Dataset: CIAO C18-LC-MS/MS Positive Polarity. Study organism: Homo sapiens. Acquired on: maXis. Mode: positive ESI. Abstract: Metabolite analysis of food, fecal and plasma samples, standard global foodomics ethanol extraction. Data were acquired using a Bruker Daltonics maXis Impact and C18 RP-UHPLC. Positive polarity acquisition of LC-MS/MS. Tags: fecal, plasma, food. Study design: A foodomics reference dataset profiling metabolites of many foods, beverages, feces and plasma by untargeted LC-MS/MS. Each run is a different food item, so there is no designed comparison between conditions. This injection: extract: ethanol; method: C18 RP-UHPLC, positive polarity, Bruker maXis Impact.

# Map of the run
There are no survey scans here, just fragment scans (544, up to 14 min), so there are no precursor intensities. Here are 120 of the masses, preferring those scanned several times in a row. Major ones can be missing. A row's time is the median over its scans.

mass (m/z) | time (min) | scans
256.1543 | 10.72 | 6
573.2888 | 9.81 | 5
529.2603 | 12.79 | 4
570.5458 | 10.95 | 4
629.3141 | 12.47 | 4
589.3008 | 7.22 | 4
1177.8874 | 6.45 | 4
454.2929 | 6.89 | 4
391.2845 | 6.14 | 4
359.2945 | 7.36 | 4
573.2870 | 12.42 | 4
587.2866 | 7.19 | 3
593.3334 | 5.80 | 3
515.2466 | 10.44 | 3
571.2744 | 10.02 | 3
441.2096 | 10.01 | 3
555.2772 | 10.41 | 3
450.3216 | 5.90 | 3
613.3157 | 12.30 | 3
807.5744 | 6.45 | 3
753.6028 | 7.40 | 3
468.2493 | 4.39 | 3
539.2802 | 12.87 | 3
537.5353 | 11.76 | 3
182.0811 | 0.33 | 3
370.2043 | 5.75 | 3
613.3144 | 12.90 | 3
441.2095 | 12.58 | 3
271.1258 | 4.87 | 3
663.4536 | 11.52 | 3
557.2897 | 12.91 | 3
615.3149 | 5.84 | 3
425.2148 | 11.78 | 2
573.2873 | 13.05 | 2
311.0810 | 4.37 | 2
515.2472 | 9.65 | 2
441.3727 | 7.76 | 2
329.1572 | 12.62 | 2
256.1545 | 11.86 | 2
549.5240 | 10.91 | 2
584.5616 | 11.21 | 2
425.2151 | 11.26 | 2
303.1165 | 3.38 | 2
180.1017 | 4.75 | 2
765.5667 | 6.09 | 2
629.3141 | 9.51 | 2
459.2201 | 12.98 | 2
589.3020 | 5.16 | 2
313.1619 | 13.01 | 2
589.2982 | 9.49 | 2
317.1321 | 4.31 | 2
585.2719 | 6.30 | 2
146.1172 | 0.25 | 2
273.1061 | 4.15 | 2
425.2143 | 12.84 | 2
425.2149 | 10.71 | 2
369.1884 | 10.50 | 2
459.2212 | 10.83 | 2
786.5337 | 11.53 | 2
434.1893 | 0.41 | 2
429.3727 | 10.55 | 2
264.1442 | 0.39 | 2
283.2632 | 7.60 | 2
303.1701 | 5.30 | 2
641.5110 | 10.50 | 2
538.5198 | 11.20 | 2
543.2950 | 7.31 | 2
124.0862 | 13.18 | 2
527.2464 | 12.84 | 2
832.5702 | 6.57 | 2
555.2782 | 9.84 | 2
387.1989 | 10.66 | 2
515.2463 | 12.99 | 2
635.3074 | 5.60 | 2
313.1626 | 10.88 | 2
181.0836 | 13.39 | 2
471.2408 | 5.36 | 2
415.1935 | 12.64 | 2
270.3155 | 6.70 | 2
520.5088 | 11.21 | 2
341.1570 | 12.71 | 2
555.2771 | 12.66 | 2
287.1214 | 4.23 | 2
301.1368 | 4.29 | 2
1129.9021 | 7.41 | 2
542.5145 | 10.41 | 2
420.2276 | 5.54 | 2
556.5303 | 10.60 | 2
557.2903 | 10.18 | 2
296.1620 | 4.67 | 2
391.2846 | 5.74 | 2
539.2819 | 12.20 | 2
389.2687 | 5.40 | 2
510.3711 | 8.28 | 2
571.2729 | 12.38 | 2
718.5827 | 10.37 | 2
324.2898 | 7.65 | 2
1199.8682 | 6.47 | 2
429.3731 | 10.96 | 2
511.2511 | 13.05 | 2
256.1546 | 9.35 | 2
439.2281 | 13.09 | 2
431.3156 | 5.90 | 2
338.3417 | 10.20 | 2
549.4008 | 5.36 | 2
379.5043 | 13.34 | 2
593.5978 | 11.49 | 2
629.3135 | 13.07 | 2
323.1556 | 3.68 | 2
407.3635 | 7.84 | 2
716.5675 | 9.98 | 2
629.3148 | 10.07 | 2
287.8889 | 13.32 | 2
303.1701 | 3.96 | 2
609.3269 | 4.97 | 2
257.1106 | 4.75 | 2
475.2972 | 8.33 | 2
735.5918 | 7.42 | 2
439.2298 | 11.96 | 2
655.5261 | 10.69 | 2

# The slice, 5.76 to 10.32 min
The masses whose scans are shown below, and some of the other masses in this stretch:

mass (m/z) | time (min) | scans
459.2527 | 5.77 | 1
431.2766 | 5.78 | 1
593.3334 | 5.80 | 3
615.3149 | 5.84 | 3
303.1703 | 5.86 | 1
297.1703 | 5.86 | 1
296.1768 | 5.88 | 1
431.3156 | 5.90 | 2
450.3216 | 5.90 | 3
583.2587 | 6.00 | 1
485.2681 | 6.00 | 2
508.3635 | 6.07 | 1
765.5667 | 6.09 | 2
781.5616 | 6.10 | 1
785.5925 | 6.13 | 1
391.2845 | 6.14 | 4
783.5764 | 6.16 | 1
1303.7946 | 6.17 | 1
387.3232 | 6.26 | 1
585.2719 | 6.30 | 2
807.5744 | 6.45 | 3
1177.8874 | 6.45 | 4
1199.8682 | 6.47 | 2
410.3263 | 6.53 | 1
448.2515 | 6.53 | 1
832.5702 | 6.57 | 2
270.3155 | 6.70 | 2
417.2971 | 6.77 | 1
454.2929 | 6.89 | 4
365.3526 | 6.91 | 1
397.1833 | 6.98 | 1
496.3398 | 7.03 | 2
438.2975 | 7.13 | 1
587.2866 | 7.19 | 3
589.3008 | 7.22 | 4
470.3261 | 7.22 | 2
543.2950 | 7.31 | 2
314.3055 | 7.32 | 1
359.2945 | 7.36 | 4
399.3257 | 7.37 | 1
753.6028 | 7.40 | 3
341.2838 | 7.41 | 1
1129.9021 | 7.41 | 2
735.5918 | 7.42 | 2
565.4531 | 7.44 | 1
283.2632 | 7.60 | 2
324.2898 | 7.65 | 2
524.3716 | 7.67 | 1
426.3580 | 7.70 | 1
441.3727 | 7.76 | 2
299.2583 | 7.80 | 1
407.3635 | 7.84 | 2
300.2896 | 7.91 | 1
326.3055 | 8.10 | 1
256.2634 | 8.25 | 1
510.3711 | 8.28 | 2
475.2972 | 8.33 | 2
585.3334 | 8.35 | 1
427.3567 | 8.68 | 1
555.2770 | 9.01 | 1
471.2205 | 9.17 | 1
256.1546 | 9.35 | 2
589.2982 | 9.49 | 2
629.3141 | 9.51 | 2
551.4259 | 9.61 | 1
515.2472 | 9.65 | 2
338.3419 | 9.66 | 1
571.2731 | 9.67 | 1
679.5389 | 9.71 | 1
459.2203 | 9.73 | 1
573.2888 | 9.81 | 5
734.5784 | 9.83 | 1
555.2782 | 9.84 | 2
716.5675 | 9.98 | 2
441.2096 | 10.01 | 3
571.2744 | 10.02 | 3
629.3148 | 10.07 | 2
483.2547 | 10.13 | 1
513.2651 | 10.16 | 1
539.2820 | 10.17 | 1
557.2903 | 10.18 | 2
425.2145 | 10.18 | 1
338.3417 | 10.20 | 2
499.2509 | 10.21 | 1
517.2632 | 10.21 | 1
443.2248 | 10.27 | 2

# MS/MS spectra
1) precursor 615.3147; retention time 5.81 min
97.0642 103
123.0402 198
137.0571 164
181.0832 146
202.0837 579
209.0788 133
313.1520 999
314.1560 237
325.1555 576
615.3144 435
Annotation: Likely formula C33H44N4O6 ([M+Na]+, ion C33H44N4NaO6+). Likely class: Tetrapyrroles and derivatives.
Peak assignments:
  97.0642: C6H9O+
  202.0837: C10H13NNaO2+
  313.1520: C16H22N2NaO3+
  325.1555: C22H22NaO+
  615.3144: C33H44N4NaO6+ precursor
Structure candidates for C33H44N4O6 [M+Na]+, most likely first:
  Urobilinogen, CCC1=C(C)C(Cc2[nH]c(Cc3[nH]c(CC4NC(=O)C(C)=C4CC)c(C)c3CCC(=O)O)c(CCC(=O)O)c2C)NC1=O (47%)
  CCC1=C(C)C(Cc2[nH]c(Cc3[nH]c(CC4NC(=O)C(CC)=C4C)c(C)c3CCC(=O)O)c(CCC(=O)O)c2C)NC1=O (4%)
  something else (49%)

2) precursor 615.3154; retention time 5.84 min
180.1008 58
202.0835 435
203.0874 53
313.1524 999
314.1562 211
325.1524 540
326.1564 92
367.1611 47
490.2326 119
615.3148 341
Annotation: [M+Na]+ of C33H44N4O6; best candidate, uncertain: Urobilinogen, CCC1=C(C)C(Cc2[nH]c(Cc3[nH]c(CC4NC(=O)C(C)=C4CC)c(C)c3CCC(=O)O)c(CCC(=O)O)c2C)NC1=O. Likely class: Tetrapyrroles and derivatives.
Peak assignments:
  180.1008: C10H14NO2+
  202.0835: C10H13NNaO2+
  313.1524: C16H22N2NaO3+
  325.1524: C17H22N2NaO3+
  615.3148: C33H44N4NaO6+ precursor
Structure candidates for C33H44N4O6 [M+Na]+, most likely first:
  Urobilinogen, CCC1=C(C)C(Cc2[nH]c(Cc3[nH]c(CC4NC(=O)C(C)=C4CC)c(C)c3CCC(=O)O)c(CCC(=O)O)c2C)NC1=O (55%)
  CCC1=C(C)C(Cc2[nH]c(Cc3[nH]c(CC4NC(=O)C(CC)=C4C)c(C)c3CCC(=O)O)c(CCC(=O)O)c2C)NC1=O (16%)
  something else (29%)

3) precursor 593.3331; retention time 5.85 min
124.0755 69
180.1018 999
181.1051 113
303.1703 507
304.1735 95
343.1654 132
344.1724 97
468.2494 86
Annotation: Comes out with scan 2, and the two masses fit one molecule, C33H44N4O6, as [M+Na]+ there and [M+H]+ here. [M+H]+ of C33H44N4O6; best candidate, uncertain: Urobilinogen, CCC1=C(C)C(Cc2[nH]c(Cc3[nH]c(CC4NC(=O)C(C)=C4CC)c(C)c3CCC(=O)O)c(CCC(=O)O)c2C)NC1=O. Likely class: Tetrapyrroles and derivatives.
Peak assignments:
  124.0755: C7H10NO+
  180.1018: C10H14NO2+
  303.1703: C17H23N2O3+
  343.1654: C19H23N2O4+
  468.2494: C26H34N3O5+
Structure candidates for C33H44N4O6 [M+H]+, most likely first:
  Urobilinogen, CCC1=C(C)C(Cc2[nH]c(Cc3[nH]c(CC4NC(=O)C(C)=C4CC)c(C)c3CCC(=O)O)c(CCC(=O)O)c2C)NC1=O (69%)
  CCC1=C(C)C(Cc2[nH]c(Cc3[nH]c(CC4NC(=O)C(CC)=C4C)c(C)c3CCC(=O)O)c(CCC(=O)O)c2C)NC1=O (6%)
  something else (25%)

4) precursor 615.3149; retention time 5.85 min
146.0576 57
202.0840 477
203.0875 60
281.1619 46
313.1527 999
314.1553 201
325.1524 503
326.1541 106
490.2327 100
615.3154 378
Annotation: [M+Na]+ of C33H44N4O6; best candidate, uncertain: Urobilinogen, CCC1=C(C)C(Cc2[nH]c(Cc3[nH]c(CC4NC(=O)C(C)=C4CC)c(C)c3CCC(=O)O)c(CCC(=O)O)c2C)NC1=O. Likely class: Tetrapyrroles and derivatives.
Peak assignments:
  146.0576: C7H9NNaO+
  202.0840: C10H13NNaO2+
  281.1619: C16H22N2NaO+
  313.1527: C16H22N2NaO3+
  325.1524: C17H22N2NaO3+
  615.3154: C33H44N4NaO6+ precursor
Structure candidates for C33H44N4O6 [M+Na]+, most likely first:
  Urobilinogen, CCC1=C(C)C(Cc2[nH]c(Cc3[nH]c(CC4NC(=O)C(C)=C4CC)c(C)c3CCC(=O)O)c(CCC(=O)O)c2C)NC1=O (55%)
  CCC1=C(C)C(Cc2[nH]c(Cc3[nH]c(CC4NC(=O)C(CC)=C4C)c(C)c3CCC(=O)O)c(CCC(=O)O)c2C)NC1=O (16%)
  something else (29%)

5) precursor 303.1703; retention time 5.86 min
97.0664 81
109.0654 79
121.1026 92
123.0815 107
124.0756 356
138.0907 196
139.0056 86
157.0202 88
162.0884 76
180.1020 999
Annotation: Likely formula C17H22N2O3 ([M+H]+, ion C17H23N2O3+). A better scan would help confirm this.
Peak assignments:
  109.0654: C7H9O+
  124.0756: C7H10NO+
  138.0907: C8H12NO+
  180.1020: C10H14NO2+

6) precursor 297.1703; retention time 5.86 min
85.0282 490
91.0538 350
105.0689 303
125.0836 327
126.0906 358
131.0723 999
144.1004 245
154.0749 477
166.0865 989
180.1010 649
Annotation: Fragments with one fitting formula: 91.0538 C7H7+, 85.0282 C4H5O2+. Often a marker: 91.0538 (benzyl or tropylium); isomers are possible. No confident formula. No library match.

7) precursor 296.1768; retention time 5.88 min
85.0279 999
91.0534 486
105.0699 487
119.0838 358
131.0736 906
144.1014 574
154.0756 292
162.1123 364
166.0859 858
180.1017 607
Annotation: Fragments with one fitting formula: 105.0699 C8H9+, 85.0279 C4H5O2+. No confident formula. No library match.

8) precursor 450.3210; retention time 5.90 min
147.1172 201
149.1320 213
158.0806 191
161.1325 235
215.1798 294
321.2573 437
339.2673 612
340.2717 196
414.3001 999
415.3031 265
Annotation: [M+H]+ of C26H43NO5, probably Glycoursodeoxycholic acid, CC(CCC(=O)NCC(=O)O)C1CCC2C3C(O)CC4CC(O)CCC4(C)C3CCC12C. Likely class: Steroids and steroid derivatives.
Peak assignments:
  147.1172: C11H15+
  149.1320: C11H17+
  158.0806: C7H12NO3+ from *C(C)CCC(=O)NCC(=O)O
  161.1325: C12H17+
  215.1798: C16H23+
  321.2573: C24H33+
  339.2673: C24H35O+
  414.3001: C26H40NO3+ (loss of 2 H2O)
Structure candidates for C26H43NO5 [M+H]+, most likely first:
  Glycoursodeoxycholic acid, CC(CCC(=O)NCC(=O)O)C1CCC2C3C(O)CC4CC(O)CCC4(C)C3CCC12C (81%)
  glycodeoxycholic acid, CC(CCC(=O)NCC(=O)O)C1CCC2C3CCC4CC(O)CCC4(C)C3CC(O)C12C (3%)
  something else (16%)

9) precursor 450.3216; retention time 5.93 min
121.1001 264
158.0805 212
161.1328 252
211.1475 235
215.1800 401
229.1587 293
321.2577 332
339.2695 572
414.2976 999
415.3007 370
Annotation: Ion formula C26H44NO5+; adduct and structure open. Likely class: Steroids and steroid derivatives.
Peak assignments:
  158.0805: C7H12NO3+
  161.1328: C12H17+
  211.1475: C16H19+
  215.1800: C16H23+
  229.1587: C16H21O+
  321.2577: C24H33+

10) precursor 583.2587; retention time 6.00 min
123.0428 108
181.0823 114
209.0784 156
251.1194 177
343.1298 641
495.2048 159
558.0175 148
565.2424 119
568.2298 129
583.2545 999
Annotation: No confident formula. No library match.

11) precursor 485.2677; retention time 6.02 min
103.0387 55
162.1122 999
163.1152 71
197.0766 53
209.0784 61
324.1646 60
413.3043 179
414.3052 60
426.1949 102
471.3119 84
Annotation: Fragments with one fitting formula: 162.1122 C7H16NO3+, 103.0387 C4H7O3+. No confident formula. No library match.

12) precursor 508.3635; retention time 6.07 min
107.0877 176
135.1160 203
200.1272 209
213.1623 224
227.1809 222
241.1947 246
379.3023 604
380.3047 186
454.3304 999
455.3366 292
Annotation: Likely formula C29H49NO6 ([M+H]+, ion C29H50NO6+).

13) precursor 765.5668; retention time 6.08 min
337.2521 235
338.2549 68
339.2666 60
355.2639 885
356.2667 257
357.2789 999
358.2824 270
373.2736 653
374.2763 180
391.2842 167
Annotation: Ion formula probably C48H77O7+.
Peak assignments:
  337.2521: C24H33O+
  339.2666: C24H35O+
  355.2639: C24H35O2+
  357.2789: C24H37O2+
  373.2736: C24H37O3+
  391.2842: C24H39O4+

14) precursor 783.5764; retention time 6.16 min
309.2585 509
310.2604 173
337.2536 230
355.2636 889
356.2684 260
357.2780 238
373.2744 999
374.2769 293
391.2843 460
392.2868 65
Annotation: [M+H]+ of C48H78O8; a weak lead is CC(CCC(=O)O)C1CCC2C3C(O)CC4CC(OC(=O)CCC(C)C5CCC6C7C(O)CC8CC(O)CCC8(C)C7CC(O)C56C)CCC4(C)C3CCC12C or something close to it. A better scan would help confirm this.
Peak assignments:
  355.2636: C24H35O2+
  357.2780: C24H37O2+
  373.2744: C24H37O3+
  391.2843: C24H39O4+
Structure candidates for C48H78O8 [M+H]+, most likely first:
  CC(CCC(=O)O)C1CCC2C3C(O)CC4CC(OC(=O)CCC(C)C5CCC6C7C(O)CC8CC(O)CCC8(C)C7CC(O)C56C)CCC4(C)C3CCC12C (27%)
  CC(CCC(=O)OC1CCC2(C)C(C1)CC(O)C1C2CC(O)C2(C)C(C(C)CCC(=O)O)CCC12)C1CCC2C3CCC4CC(O)CCC4(C)C3CC(O)C12C (7%)
  CC(CCC(=O)OC1CCC2(C)C(C1)CC(O)C1C2CC(O)C2(C)C(C(C)CCC(=O)O)CCC12)C1CCC2C3C(O)CC4CC(O)CCC4(C)C3CCC12C (5%)
  something else (61%)

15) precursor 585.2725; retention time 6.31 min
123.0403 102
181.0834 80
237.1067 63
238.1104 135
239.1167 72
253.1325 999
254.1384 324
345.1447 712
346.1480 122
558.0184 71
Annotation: Likely formula C33H36N4O6 ([M+H]+, ion C33H37N4O6+). Likely class: Tetrapyrroles and derivatives. A better scan would help confirm this.
Peak assignments:
  238.1104: C15H14N2O+•
  239.1167: C15H15N2O+
  253.1325: C16H17N2O+
  345.1447: C18H21N2O5+
Structure candidates for C33H36N4O6 [M+H]+, most likely first:
  C=CC1=C(C)C(=Cc2[nH]c(Cc3[nH]c(C=C4NC(=O)C(C)=C4CCC(=O)O)c(CCC(=O)O)c3C)c(C)c2C=C)NC1=O (12%)
  C=CC1=C(C)C(=O)NC1=Cc1[nH]c(Cc2[nH]c(C=C3NC(=O)C(C)=C3CCC(=O)O)c(CCC(=O)O)c2C)c(C=C)c1C (6%)
  C=C=c1c(C)c(O)[nH]c1=Cc1[nH]c(Cc2[nH]c(C=c3[nH]c(O)c(C)c3=CCC(=O)O)c(CCC(=O)O)c2C)c(C)c1C=C (4%)
  something else (78%)

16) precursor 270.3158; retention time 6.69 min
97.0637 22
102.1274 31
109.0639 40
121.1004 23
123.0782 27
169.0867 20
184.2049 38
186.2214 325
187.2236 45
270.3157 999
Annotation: Ion formula C18H40N+; adduct and structure open. A better scan would help confirm this.
Peak assignments:
  102.1274: C6H16N+
  184.2049: C12H26N+ (loss of C6H14)
  186.2214: C12H28N+ (loss of C6H12)
  270.3157: C18H40N+ precursor

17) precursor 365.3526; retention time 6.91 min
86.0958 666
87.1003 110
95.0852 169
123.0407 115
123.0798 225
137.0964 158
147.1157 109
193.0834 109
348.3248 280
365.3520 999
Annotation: Likely formula C23H44N2O ([M+H]+, ion C23H45N2O+).
Peak assignments:
  86.0958: C5H12N+
  95.0852: C7H11+
  137.0964: C9H13O+
  147.1157: C11H15+
  348.3248: C23H42NO+ (loss of NH3)
  365.3520: C23H45N2O+ precursor

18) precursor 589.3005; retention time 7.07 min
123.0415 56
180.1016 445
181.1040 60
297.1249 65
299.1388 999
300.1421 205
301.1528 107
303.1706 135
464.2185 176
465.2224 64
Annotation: [M+H]+ of C33H40N4O6; a weak lead is C=CC1=C(C)C(Cc2[nH]c(Cc3[nH]c(C=C4NC(=O)C(C)=C4CC)c(C)c3CCC(=O)O)c(CCC(=O)O)c2C)NC1=O or something close to it. Likely class: Tetrapyrroles and derivatives.
Peak assignments:
  180.1016: C10H14NO2+
  299.1388: C17H19N2O3+
  303.1706: C17H23N2O3+

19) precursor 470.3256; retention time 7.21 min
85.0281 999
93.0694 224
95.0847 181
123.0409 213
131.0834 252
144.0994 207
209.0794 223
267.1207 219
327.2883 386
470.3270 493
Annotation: Fragments with one fitting formula: 93.0694 C7H9+, 85.0281 C4H5O2+. No confident formula. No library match.

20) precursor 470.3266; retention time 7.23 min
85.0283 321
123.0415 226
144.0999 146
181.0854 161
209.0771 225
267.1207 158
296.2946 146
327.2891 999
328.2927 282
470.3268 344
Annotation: Ion formula probably C29H44NO4+.
Peak assignments:
  85.0283: C4H5O2+
  296.2946: C19H38NO+
  327.2891: C20H39O3+
  470.3268: C29H44NO4+ precursor

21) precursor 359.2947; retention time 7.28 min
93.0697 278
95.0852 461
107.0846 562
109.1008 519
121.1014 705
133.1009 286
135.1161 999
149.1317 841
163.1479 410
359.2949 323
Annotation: [M+H-H2O]+ of C24H40O3; best candidate, uncertain: Lithocholic acid, CC(CCC(=O)O)C1CCC2C3CCC4CC(O)CCC4(C)C3CCC12C. Likely class: Steroids and steroid derivatives.
Peak assignments:
  93.0697: C7H9+
  95.0852: C7H11+
  107.0846: C8H11+
  109.1008: C8H13+
  133.1009: C10H13+
  135.1161: C10H15+
  149.1317: C11H17+
  163.1479: C12H19+
  359.2949: C24H39O2+ precursor
Structure candidates for C24H40O3 [M+H-H2O]+, most likely first:
  Lithocholic acid, CC(CCC(=O)O)C1CCC2C3CCC4CC(O)CCC4(C)C3CCC12C (60%)
  CC(CCC(=O)O)C1CCC2C3CCC4CCCC(O)C4(C)C3CCC12C (4%)
  7alpha-Hydroxy-5beta-cholan-24-oic Acid, CC(CCC(=O)O)C1CCC2C3C(O)CC4CCCCC4(C)C3CCC12C (3%)
  something else (33%)

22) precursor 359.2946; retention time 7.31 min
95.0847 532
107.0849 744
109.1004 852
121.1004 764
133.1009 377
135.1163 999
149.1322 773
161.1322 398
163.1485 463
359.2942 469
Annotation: [M+H-H2O]+ of C24H40O3; best candidate, uncertain: Lithocholic acid, CC(CCC(=O)O)C1CCC2C3CCC4CC(O)CCC4(C)C3CCC12C. Likely class: Steroids and steroid derivatives.
Peak assignments:
  95.0847: C7H11+
  107.0849: C8H11+
  109.1004: C8H13+
  133.1009: C10H13+
  135.1163: C10H15+
  149.1322: C11H17+
  161.1322: C12H17+
  163.1485: C12H19+
  359.2942: C24H39O2+ precursor
Structure candidates for C24H40O3 [M+H-H2O]+, most likely first:
  Lithocholic acid, CC(CCC(=O)O)C1CCC2C3CCC4CC(O)CCC4(C)C3CCC12C (59%)
  CC(CCC(=O)O)C1CCC2C3CCC4CCCC(O)C4(C)C3CCC12C (4%)
  7alpha-Hydroxy-5beta-cholan-24-oic Acid, CC(CCC(=O)O)C1CCC2C3C(O)CC4CCCCC4(C)C3CCC12C (3%)
  something else (34%)

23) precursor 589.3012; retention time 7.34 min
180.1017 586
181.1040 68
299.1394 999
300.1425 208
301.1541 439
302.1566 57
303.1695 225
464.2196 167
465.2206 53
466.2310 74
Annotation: [M+H]+ of C33H40N4O6; a weak lead is C=CC1=C(C)C(Cc2[nH]c(Cc3[nH]c(C=C4NC(=O)C(C)=C4CC)c(C)c3CCC(=O)O)c(CCC(=O)O)c2C)NC1=O or something close to it. Likely class: Tetrapyrroles and derivatives.
Peak assignments:
  180.1017: C10H14NO2+
  299.1394: C17H19N2O3+
  301.1541: C17H21N2O3+
  303.1695: C17H23N2O3+
  464.2196: C31H30NO3+

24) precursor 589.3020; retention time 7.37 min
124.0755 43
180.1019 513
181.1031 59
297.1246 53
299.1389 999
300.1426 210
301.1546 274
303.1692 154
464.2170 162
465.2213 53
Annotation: [M+H]+ of C33H40N4O6; a weak lead is C=CC1=C(C)C(Cc2[nH]c(Cc3[nH]c(C=C4NC(=O)C(C)=C4CC)c(C)c3CCC(=O)O)c(CCC(=O)O)c2C)NC1=O or something close to it. Likely class: Tetrapyrroles and derivatives.
Peak assignments:
  124.0755: C7H10NO+
  180.1019: C10H14NO2+
  299.1389: C17H19N2O3+
  301.1546: C17H21N2O3+
  303.1692: C17H23N2O3+
  464.2170: C26H30N3O5+

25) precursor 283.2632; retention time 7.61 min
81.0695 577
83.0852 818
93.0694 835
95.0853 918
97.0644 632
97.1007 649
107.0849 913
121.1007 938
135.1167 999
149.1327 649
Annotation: Ion formula C18H35O2+; adduct and structure open. Likely class: Fatty Acyls.
Peak assignments:
  81.0695: C6H9+
  83.0852: C6H11+
  93.0694: C7H9+
  95.0853: C7H11+
  97.0644: C6H9O+
  97.1007: C7H13+
  107.0849: C8H11+
  135.1167: C10H15+
  149.1327: C11H17+

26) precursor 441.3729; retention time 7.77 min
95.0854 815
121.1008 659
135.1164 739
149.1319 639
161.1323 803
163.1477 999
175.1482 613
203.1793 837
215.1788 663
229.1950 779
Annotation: Putatively Soyaspongenol C (C30H48O2, [M+H]+): CC1(C)C=CC2(C)CCC3(C)C(=CCC4C5(C)CCC(O)C(C)(CO)C5CCC43C)C2C1. (Lipids and lipid-like molecules > Prenol lipids).
Peak assignments:
  95.0854: C7H11+
  135.1164: C10H15+
  149.1319: C11H17+
  161.1323: C12H17+
  163.1477: C12H19+
  175.1482: C13H19+
  203.1793: C15H23+
  215.1788: C16H23+
  229.1950: C17H25+

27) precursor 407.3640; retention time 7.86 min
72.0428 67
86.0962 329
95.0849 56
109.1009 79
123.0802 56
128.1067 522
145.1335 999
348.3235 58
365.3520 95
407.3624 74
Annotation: Likely formula C25H46N2O2 ([M+H]+, ion C25H47N2O2+). Likely class: Carboximidic acids and derivatives.
Peak assignments:
  86.0962: C5H12N+
  95.0849: C7H11+
  109.1009: C8H13+
  128.1067: C7H14NO+
  145.1335: C7H17N2O+
  365.3520: C23H45N2O+ (loss of C2H2O)
  407.3624: C25H47N2O2+ precursor

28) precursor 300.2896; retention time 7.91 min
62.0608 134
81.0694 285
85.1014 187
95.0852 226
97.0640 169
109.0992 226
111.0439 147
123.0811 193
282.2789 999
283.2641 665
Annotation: [M+H]+ of C18H37NO2; a weak lead is N-(3-hydroxypropyl)pentadecanamide, CCCCCCCCCCCCCCC(=O)NCCCO or something close to it.
Peak assignments:
  62.0608: C2H8NO+
  81.0694: C6H9+
  85.1014: C6H13+
  95.0852: C7H11+
  97.0640: C6H9O+
  282.2789: C18H36NO+ (loss of H2O)

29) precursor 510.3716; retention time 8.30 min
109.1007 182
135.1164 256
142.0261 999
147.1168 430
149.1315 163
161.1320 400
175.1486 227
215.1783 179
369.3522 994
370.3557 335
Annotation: Level 2: C29H52NO4P | [M+H]+ | CC(C)CCCC(C)C1CCC2C3CC=C4CC(OP(=O)(O)OCCN)CCC4(C)C3CCC12C.
Peak assignments:
  109.1007: C8H13+
  135.1164: C10H15+
  142.0261: C2H9NO4P+
  147.1168: C11H15+
  149.1315: C11H17+
  161.1320: C12H17+
  175.1486: C13H19+
  215.1783: C16H23+
  369.3522: C27H45+ from *C1CCC2(C)C(=CCC3C2CCC2(C)C(C(C)CCCC(C)C)CCC32)C1

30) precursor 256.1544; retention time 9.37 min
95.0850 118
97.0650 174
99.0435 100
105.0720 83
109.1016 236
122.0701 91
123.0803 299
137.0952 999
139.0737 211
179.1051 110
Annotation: Ion formula C13H22NO4+; adduct and structure open.
Peak assignments:
  95.0850: C7H11+
  97.0650: C6H9O+
  99.0435: C5H7O2+
  109.1016: C8H13+
  137.0952: C9H13O+

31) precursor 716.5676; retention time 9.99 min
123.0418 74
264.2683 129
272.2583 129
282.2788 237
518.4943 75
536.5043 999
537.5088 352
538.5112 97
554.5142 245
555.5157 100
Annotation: Ion formula C40H78NO9+; adduct and structure open. Likely class: Sphingolipids.
Peak assignments:
  264.2683: C18H34N+
  272.2583: C16H34NO2+
  282.2788: C18H36NO+
  518.4943: C34H64NO2+
  536.5043: C34H66NO3+
  554.5142: C34H68NO4+

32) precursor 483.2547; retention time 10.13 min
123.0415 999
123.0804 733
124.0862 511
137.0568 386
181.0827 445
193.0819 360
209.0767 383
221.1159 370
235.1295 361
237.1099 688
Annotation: Fragments with one fitting formula: 124.0862 C6H10N3+. No confident formula. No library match.

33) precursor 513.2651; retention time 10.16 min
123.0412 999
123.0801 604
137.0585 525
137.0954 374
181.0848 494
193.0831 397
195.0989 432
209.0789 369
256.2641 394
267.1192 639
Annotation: No confident formula. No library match.

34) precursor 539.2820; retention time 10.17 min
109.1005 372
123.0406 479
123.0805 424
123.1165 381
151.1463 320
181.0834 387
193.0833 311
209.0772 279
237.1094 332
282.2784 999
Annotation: Fragments with one fitting formula: 123.1165 C9H15+, 109.1005 C8H13+. No confident formula. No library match.

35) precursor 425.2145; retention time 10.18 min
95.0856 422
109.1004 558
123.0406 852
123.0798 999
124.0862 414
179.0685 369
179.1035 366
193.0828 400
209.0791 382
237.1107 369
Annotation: Likely formula C20H34O8 ([M+Na]+, ion C20H34NaO8+). A better scan would help confirm this.
Peak assignments:
  95.0856: C7H11+
  109.1004: C8H13+
  179.0685: C8H12NaO3+
  179.1035: C9H16NaO2+
  193.0828: C9H14NaO3+

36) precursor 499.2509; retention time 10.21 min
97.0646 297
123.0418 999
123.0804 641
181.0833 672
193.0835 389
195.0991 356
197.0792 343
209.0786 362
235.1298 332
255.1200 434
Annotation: Ion formula probably C23H40NaO10+.
Peak assignments:
  97.0646: C6H9O+
  193.0835: C9H14NaO3+
  235.1298: C12H20NaO3+

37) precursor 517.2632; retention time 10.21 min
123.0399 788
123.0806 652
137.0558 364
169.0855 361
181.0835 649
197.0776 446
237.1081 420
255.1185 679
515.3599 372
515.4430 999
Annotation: No confident formula. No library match.

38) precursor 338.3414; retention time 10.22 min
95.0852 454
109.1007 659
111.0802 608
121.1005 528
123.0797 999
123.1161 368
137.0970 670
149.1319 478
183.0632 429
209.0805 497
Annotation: Fragments with one fitting formula: 123.1161 C9H15+, 111.0802 C7H11O+, 109.1007 C8H13+, 95.0852 C7H11+. No confident formula. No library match.

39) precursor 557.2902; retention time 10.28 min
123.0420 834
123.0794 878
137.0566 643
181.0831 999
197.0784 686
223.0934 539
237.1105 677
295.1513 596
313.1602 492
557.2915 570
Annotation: No confident formula. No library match.

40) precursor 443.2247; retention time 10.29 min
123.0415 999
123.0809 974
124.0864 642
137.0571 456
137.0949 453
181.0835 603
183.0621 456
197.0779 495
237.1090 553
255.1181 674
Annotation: Likely formula C20H36O9 ([M+Na]+, ion C20H36NaO9+).
Peak assignments:
  137.0949: C9H13O+
  183.0621: C7H12NaO4+

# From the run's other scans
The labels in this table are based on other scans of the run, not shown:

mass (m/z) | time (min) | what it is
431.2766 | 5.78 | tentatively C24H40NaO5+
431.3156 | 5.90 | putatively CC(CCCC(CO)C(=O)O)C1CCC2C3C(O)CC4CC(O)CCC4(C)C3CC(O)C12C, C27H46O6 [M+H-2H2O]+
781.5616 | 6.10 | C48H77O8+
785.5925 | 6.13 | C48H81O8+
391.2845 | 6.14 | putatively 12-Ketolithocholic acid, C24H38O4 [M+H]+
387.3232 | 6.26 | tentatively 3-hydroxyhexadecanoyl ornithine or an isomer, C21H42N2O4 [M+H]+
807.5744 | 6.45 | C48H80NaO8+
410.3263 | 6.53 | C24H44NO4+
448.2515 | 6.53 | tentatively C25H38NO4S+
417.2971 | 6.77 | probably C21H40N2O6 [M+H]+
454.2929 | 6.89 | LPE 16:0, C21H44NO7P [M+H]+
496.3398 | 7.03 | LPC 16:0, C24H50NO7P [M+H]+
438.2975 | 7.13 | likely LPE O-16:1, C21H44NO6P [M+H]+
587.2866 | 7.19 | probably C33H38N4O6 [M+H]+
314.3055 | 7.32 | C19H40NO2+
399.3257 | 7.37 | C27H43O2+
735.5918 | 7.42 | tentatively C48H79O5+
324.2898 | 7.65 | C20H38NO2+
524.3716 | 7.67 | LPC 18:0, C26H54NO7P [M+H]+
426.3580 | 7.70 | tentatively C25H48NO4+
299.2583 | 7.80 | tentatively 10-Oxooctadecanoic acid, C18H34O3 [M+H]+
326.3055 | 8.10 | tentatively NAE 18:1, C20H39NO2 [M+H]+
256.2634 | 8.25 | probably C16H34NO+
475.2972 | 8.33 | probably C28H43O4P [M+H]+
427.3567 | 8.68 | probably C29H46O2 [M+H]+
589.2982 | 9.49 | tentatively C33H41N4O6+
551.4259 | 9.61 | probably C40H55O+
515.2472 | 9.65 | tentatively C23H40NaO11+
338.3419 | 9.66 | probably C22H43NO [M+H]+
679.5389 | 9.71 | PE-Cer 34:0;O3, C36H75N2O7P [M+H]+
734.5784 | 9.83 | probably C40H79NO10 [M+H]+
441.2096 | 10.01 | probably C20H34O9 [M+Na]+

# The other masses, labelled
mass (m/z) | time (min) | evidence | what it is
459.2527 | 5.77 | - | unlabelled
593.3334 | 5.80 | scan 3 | tentatively Urobilinogen, C33H44N4O6 [M+H]+
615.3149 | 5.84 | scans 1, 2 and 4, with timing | probably [M+Na]+ of the molecule that gives 593.3334 (tentatively Urobilinogen)
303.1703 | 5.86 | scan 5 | probably C17H22N2O3 [M+H]+
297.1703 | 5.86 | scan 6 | unlabelled
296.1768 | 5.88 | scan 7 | unlabelled
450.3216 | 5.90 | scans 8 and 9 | likely Glycoursodeoxycholic acid, C26H43NO5 [M+H]+
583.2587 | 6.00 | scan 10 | unlabelled
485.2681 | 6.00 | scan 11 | unlabelled
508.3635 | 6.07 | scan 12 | probably C29H49NO6 [M+H]+
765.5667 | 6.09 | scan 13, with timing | probably [M+H-H2O]+ of the molecule that gives 783.5764 (C48H78O8)
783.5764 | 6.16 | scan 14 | tentatively CC(CCC(=O)O)C1CCC2C3C(O)CC4CC(OC(=O)CCC(C)C5CCC6C7C(O)CC8CC(O)CCC8(C)C7CC(O)C56C)CCC4(C)C3CCC12C or an isomer, C48H78O8 [M+H]+
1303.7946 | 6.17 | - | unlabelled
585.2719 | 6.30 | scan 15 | probably C33H36N4O6 [M+H]+
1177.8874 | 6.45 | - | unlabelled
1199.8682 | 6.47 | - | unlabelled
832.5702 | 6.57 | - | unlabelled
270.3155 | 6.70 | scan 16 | probably C18H40N+
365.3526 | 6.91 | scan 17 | probably C23H44N2O [M+H]+
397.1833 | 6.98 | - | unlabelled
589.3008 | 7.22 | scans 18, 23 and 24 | tentatively C=CC1=C(C)C(Cc2[nH]c(Cc3[nH]c(C=C4NC(=O)C(C)=C4CC)c(C)c3CCC(=O)O)c(CCC(=O)O)c2C)NC1=O or an isomer, C33H40N4O6 [M+H]+
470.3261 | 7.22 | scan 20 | tentatively C29H44NO4+
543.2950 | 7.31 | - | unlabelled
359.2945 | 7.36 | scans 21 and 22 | tentatively Lithocholic acid, C24H40O3 [M+H-H2O]+
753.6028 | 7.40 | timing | probably [2M+H]+ of the molecule that gives 359.2945 (tentatively Lithocholic acid)
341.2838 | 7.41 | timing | probably [M+H-2H2O]+ of the molecule that gives 359.2945 (tentatively Lithocholic acid)
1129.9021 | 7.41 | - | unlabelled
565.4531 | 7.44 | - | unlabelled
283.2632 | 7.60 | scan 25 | C18H35O2+
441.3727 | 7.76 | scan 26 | putatively Soyaspongenol C, C30H48O2 [M+H]+
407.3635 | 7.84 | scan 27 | probably C25H46N2O2 [M+H]+
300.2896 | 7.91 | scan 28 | tentatively N-(3-hydroxypropyl)pentadecanamide or an isomer, C18H37NO2 [M+H]+
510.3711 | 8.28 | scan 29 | putatively CC(C)CCCC(C)C1CCC2C3CC=C4CC(OP(=O)(O)OCCN)CCC4(C)C3CCC12C, C29H52NO4P [M+H]+
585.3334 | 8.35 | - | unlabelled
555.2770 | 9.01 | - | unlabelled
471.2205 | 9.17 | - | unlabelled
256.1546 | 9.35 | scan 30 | C13H22NO4+
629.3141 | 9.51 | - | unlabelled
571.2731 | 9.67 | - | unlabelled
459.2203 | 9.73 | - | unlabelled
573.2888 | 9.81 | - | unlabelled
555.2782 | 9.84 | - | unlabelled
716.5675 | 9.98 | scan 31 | C40H78NO9+
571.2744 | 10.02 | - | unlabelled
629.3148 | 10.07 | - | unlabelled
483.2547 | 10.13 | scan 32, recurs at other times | unlabelled (perhaps background, or a peak's tail)
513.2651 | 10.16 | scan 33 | unlabelled
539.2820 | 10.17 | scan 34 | unlabelled
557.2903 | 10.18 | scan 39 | unlabelled
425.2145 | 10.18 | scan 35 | probably C20H34O8 [M+Na]+
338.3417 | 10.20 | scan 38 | unlabelled
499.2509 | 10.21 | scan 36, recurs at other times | tentatively C23H40NaO10+ (perhaps background, or a peak's tail)
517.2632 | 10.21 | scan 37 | unlabelled
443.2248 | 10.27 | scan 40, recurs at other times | probably C20H36O9 [M+Na]+ (perhaps background, or a peak's tail)

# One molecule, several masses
- At 5.80 min, 2 masses probably come from one molecule, tentatively Urobilinogen (C33H44N4O6): 593.3334 [M+H]+ and 615.3149 [M+Na]+.
- At 6.16 min, 2 masses probably come from one molecule, tentatively CC(CCC(=O)O)C1CCC2C3C(O)CC4CC(OC(=O)CCC(C)C5CCC6C7C(O)CC8CC(O)CCC8(C)C7CC(O)C56C)CCC4(C)C3CCC12C or an isomer (C48H78O8): 783.5764 [M+H]+ and 765.5667 [M+H-H2O]+.
- At 7.36 min, 3 masses probably come from one molecule, tentatively Lithocholic acid (C24H40O3): 359.2945 [M+H-H2O]+, 341.2838 [M+H-2H2O]+ and 753.6028 [2M+H]+.